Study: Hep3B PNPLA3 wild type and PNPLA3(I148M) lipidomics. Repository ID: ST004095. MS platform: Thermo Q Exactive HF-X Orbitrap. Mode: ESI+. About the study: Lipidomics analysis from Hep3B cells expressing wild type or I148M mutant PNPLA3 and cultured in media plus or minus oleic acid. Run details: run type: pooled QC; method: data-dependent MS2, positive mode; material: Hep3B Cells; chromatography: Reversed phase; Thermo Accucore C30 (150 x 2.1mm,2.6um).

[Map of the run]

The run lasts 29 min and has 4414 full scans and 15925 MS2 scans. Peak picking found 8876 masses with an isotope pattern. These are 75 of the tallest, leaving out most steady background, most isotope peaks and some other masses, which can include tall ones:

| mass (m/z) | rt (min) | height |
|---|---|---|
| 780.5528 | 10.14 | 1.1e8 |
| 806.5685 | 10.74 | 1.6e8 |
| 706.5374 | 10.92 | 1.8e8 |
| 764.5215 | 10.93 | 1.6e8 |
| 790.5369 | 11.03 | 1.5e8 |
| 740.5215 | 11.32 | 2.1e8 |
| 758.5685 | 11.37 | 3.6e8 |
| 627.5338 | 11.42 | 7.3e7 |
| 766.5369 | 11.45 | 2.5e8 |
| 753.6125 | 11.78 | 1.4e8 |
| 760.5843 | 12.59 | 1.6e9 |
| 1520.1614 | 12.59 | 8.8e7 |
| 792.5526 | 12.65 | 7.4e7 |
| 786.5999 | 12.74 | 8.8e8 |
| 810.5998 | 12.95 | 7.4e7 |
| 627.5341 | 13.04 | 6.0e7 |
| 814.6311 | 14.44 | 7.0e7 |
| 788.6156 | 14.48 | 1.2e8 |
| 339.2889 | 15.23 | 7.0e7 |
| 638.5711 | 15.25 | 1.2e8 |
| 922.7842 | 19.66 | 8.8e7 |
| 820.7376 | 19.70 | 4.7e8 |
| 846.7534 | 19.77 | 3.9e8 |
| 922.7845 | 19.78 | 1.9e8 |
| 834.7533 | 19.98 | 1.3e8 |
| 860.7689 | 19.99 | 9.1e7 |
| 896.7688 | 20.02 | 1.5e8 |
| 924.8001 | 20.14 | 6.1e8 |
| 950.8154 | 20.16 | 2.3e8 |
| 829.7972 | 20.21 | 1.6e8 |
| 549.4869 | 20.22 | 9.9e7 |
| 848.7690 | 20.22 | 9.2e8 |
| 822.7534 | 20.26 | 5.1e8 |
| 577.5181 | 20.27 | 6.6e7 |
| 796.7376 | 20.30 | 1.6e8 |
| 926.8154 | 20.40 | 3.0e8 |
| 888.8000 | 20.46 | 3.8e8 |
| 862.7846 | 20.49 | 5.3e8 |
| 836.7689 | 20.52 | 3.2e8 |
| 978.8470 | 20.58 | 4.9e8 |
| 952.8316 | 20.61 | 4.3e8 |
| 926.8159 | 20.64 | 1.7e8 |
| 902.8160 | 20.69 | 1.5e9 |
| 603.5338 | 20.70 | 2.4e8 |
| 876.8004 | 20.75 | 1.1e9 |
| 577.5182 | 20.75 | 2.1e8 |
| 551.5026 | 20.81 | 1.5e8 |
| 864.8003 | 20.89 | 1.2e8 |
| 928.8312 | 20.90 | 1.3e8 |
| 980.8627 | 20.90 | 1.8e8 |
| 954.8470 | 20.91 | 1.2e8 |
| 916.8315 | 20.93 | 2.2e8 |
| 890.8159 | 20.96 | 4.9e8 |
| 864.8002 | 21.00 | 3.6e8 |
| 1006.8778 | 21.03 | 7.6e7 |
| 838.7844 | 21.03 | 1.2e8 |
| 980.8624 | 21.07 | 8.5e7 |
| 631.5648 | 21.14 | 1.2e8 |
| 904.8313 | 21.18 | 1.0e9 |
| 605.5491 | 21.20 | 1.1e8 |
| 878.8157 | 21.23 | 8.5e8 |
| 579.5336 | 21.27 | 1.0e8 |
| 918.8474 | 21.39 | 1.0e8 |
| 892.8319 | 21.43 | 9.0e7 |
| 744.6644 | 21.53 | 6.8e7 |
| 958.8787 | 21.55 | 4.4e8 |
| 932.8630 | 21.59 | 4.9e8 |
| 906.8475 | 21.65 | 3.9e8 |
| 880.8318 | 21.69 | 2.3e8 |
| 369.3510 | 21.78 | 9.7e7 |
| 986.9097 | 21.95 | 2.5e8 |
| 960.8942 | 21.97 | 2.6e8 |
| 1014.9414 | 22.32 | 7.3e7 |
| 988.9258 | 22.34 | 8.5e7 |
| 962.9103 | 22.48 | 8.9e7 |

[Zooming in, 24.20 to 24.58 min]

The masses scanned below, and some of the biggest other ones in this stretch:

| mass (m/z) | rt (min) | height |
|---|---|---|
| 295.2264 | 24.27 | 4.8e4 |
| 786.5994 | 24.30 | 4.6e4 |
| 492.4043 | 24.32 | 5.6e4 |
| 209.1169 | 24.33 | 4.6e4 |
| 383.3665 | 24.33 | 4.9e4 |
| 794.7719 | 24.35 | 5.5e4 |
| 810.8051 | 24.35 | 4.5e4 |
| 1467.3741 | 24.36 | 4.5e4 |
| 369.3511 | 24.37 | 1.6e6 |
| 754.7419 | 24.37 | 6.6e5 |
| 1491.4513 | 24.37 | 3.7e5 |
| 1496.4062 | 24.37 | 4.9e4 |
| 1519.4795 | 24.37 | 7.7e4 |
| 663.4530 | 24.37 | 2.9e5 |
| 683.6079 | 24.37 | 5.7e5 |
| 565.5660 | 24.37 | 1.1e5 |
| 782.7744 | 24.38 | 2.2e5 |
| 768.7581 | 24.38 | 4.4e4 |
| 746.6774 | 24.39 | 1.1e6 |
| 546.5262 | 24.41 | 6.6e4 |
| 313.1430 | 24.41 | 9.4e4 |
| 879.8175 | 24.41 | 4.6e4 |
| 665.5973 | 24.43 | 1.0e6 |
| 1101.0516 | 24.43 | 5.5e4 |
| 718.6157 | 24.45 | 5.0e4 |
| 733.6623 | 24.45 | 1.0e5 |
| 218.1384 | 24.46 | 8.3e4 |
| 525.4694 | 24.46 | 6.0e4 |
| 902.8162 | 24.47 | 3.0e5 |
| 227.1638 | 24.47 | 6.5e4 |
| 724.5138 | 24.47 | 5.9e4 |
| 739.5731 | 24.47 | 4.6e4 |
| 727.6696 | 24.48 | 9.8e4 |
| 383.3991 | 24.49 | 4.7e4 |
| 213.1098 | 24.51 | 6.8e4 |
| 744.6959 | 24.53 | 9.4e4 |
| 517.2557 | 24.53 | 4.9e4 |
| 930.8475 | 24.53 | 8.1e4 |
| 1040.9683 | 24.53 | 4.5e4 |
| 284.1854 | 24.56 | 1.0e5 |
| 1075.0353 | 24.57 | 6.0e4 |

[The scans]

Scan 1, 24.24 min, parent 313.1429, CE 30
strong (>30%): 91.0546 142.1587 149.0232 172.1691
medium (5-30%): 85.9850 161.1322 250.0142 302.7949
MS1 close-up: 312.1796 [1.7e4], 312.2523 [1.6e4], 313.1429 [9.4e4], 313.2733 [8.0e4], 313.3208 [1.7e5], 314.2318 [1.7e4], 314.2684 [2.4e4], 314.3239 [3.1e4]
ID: Tentatively Benzyl butyl phthalate, CCCCOC(=O)c1ccccc1C(=O)OCc1ccccc1 or a related isomer (C19H20O4, [M+H]+). The spectrum may be mixed.

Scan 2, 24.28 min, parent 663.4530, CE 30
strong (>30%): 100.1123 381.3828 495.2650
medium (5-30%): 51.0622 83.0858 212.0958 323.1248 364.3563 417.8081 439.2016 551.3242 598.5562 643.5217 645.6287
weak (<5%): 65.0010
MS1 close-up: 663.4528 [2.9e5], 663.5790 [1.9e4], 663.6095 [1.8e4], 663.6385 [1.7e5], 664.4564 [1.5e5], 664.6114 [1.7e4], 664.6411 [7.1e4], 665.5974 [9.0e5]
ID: No formula scored well. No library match.

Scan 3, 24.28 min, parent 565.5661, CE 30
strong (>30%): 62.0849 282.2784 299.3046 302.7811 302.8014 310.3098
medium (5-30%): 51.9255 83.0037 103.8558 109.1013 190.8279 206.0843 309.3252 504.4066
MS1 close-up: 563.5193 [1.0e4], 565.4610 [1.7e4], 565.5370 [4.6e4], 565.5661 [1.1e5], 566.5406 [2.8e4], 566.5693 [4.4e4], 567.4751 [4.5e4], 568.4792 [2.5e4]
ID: Ion formula probably C36H73N2O2+. The call may need more than this one scan.

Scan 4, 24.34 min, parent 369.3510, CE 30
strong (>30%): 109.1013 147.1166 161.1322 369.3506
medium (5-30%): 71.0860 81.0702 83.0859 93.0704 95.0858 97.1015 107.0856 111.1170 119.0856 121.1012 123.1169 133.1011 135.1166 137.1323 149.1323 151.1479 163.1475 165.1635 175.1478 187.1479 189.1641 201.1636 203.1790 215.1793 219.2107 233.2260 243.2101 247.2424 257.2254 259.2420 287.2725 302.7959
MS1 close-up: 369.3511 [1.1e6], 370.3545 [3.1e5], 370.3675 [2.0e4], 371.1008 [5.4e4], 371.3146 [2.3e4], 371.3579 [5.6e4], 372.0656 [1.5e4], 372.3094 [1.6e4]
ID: Tentatively Cholesterol, CC(C)CCCC(C)C1CCC2C3CC=C4CC(O)CCC4(C)C3CCC12C or a related isomer (C27H46O, [M+H-H2O]+). Likely class: Steroids and steroid derivatives.
Peak formulas, by exact mass:
  71.0860 = C5H11+
  81.0702 = C6H9+
  83.0859 = C6H11+
  93.0704 = C7H9+
  95.0858 = C7H11+
  97.1015 = C7H13+
  107.0856 = C8H11+
  109.1013 = C8H13+
  111.1170 = C8H15+
  119.0856 = C9H11+
  121.1012 = C9H13+
  123.1169 = C9H15+
  133.1011 = C10H13+
  135.1166 = C10H15+
  137.1323 = C10H17+
  147.1166 = C11H15+
  149.1323 = C11H17+
  151.1479 = C11H19+
  161.1322 = C12H17+
  163.1475 = C12H19+
  165.1635 = C12H21+
  175.1478 = C13H19+
  187.1479 = C14H19+
  189.1641 = C14H21+
  201.1636 = C15H21+
  203.1790 = C15H23+
  215.1793 = C16H23+
  219.2107 = C16H27+
  233.2260 = C17H29+
  247.2424 = C18H31+
  259.2420 = C19H31+
  369.3506 = C27H45+ (precursor)
Ranked candidates for C27H46O [M+H-H2O]+:
  Cholesterol, CC(C)CCCC(C)C1CCC2C3CC=C4CC(O)CCC4(C)C3CCC12C, p=30%
  none of these, p=70%

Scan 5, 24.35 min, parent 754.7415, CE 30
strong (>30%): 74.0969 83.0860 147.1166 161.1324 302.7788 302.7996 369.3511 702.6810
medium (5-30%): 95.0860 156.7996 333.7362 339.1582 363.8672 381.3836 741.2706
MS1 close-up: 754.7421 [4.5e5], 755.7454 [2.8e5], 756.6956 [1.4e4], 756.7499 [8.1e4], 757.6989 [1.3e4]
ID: Level 4: C51H96NO2+.
Peak formulas, by exact mass:
  74.0969 = C4H12N+
  83.0860 = C6H11+
  95.0860 = C7H11+
  147.1166 = C11H15+
  161.1324 = C12H17+

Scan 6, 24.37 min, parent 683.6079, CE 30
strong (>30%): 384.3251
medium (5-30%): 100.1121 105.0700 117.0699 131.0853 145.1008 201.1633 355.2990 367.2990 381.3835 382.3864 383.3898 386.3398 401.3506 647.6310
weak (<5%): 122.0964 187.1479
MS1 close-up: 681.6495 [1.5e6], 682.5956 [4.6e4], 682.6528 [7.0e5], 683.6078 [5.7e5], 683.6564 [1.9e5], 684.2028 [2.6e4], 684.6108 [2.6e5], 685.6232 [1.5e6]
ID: No formula scored well. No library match.

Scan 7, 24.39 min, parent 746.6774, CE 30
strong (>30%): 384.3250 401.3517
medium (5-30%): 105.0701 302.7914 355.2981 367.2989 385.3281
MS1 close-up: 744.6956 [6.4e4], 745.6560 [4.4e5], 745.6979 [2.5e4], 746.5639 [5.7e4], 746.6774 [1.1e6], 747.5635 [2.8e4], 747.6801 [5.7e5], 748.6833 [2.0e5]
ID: Ranked ion formulas (unconfirmed): C44H93NO5P+, score 0.32. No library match.

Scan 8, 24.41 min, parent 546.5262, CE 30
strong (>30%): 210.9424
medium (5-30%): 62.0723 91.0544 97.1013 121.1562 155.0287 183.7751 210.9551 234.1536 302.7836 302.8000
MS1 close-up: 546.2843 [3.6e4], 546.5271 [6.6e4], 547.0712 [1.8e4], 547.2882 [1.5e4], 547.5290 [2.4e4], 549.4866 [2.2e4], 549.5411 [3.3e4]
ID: No formula scored well. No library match.

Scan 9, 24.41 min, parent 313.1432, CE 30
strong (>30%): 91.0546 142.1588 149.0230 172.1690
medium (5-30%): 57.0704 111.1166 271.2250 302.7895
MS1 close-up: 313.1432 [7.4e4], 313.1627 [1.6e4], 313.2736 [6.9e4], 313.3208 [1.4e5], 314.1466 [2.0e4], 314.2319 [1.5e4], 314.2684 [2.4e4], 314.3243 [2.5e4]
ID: Tentatively Benzyl butyl phthalate, CCCCOC(=O)c1ccccc1C(=O)OCc1ccccc1 or a related isomer (C19H20O4, [M+H]+). Likely class: Benzene and substituted derivatives. The spectrum may be mixed.
Peak formulas, by exact mass:
  57.0704 = C4H9+
  91.0546 = C7H7+
  111.1166 = C8H15+
  149.0230 = C8H5O3+
Ranked candidates for C19H20O4 [M+H]+:
  Benzyl butyl phthalate, CCCCOC(=O)c1ccccc1C(=O)OCc1ccccc1, p=26%
  none of these, p=74%

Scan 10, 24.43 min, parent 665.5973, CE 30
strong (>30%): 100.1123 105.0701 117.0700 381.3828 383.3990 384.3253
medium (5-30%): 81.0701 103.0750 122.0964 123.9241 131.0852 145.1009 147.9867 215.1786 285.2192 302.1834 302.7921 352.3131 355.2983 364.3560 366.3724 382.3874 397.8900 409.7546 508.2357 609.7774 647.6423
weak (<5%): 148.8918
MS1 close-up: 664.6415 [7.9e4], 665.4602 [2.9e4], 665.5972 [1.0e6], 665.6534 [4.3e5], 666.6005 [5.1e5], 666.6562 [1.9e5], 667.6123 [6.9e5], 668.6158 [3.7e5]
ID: No formula scored well. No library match.

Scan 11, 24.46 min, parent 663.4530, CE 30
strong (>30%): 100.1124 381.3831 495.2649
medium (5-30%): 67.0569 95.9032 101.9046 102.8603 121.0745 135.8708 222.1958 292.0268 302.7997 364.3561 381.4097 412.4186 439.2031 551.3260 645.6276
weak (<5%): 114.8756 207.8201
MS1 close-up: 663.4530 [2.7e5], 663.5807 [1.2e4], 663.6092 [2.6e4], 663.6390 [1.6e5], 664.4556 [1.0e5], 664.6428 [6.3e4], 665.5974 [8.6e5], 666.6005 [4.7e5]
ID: C42H64O4P+; most likely C42H63O4P as [M+H]+. No structure assigned.

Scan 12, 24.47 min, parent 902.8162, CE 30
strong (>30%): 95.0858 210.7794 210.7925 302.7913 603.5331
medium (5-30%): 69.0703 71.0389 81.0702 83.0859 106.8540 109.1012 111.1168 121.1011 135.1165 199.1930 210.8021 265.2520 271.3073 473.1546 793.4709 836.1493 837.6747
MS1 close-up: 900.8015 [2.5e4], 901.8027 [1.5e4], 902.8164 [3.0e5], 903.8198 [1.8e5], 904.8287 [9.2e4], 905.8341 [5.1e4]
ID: triacylglycerol; TG 54:3; C57H104O6; [M+NH4]+. Only the total of carbons and double bonds is known.
Peak formulas, by exact mass:
  69.0703 = C5H9+
  81.0702 = C6H9+
  83.0859 = C6H11+
  95.0858 = C7H11+
  109.1012 = C8H13+
  111.1168 = C8H15+
  121.1011 = C9H13+
  135.1165 = C10H15+

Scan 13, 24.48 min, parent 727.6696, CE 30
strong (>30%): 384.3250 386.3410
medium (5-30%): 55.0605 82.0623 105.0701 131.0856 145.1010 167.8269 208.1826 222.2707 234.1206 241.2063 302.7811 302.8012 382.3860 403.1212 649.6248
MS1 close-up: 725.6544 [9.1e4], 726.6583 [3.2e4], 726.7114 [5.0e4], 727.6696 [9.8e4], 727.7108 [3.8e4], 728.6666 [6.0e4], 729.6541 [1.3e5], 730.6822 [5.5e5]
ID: No formula scored well. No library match.

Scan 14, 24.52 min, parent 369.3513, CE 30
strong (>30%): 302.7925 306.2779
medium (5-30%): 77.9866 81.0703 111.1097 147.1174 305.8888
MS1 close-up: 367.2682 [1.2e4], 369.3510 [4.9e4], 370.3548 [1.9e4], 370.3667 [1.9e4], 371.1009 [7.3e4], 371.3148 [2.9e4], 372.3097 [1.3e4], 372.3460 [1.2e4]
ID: Composition C27H45+; not identified further. This scan alone may not settle the call. Much of the strong signal is not assigned to this ion.

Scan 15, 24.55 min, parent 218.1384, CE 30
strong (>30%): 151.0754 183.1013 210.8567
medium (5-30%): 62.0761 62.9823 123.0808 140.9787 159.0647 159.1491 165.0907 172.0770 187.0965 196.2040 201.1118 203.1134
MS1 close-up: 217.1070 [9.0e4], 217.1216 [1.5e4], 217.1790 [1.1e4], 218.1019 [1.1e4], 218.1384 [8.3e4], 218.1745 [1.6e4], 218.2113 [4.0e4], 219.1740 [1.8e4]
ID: Ion formula probably C10H20NO4+.
Peak formulas, by exact mass:
  123.0808 = C8H11O+
  151.0754 = C9H11O2+
  159.0647 = C7H11O4+
  165.0907 = C10H13O2+
  183.1013 = C10H15O3+
  187.0965 = C9H15O4+
  201.1118 = C10H17O4+

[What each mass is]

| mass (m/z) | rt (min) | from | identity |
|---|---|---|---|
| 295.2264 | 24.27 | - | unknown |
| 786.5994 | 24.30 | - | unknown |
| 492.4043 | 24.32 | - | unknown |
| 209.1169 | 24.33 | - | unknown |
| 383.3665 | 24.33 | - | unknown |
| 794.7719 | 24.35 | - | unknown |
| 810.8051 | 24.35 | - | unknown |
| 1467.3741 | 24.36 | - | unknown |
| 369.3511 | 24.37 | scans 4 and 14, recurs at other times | tentatively Cholesterol or an isomer, C27H46O [M+H-H2O]+ (perhaps background, or a peak's tail) |
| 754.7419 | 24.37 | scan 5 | C51H96NO2+, which with 1496.4062 and 1491.4513 fits [M+NH4]+ of C51H92O2 |
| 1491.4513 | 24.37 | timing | probably [2M+NH4]+ of the molecule that gives 754.7419 (C51H92O2) |
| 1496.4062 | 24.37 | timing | probably [2M+Na]+ of the molecule that gives 754.7419 (C51H92O2) |
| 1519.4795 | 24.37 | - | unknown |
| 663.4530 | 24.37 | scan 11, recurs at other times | probably C42H63O4P [M+H]+ (perhaps background, or a peak's tail) |
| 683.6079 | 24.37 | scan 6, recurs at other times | unknown (perhaps background, or a peak's tail) |
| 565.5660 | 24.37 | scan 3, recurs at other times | tentatively C36H73N2O2+ (perhaps background, or a peak's tail) |
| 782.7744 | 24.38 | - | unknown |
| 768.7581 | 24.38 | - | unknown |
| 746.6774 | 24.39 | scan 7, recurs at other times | unknown (perhaps background, or a peak's tail) |
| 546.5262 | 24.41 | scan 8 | unknown |
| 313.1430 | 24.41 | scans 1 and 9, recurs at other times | tentatively Benzyl butyl phthalate or an isomer, C19H20O4 [M+H]+ (the spectrum may be mixed), usually a lab contaminant (perhaps background, or a peak's tail) |
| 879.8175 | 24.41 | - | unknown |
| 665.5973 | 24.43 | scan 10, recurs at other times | unknown (perhaps background, or a peak's tail) |
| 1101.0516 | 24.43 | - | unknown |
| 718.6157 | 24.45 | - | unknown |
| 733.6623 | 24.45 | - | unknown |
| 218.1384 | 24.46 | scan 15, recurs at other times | tentatively C10H20NO4+ (perhaps background, or a peak's tail) |
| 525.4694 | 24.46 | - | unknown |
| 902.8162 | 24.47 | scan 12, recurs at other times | TG 54:3, C57H104O6 [M+NH4]+ (perhaps background, or a peak's tail) |
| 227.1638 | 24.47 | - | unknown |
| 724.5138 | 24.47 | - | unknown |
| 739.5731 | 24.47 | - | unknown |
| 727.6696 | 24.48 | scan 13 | unknown |
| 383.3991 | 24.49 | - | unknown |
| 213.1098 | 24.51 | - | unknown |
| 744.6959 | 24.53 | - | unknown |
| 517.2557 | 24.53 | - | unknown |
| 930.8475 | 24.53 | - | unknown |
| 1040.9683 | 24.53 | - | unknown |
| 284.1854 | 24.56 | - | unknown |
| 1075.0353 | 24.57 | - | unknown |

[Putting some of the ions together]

- At 24.37 min, 3 masses probably come from one molecule, C51H92O2: 754.7419 [M+NH4]+, 1496.4062 [2M+Na]+ and 1491.4513 [2M+NH4]+.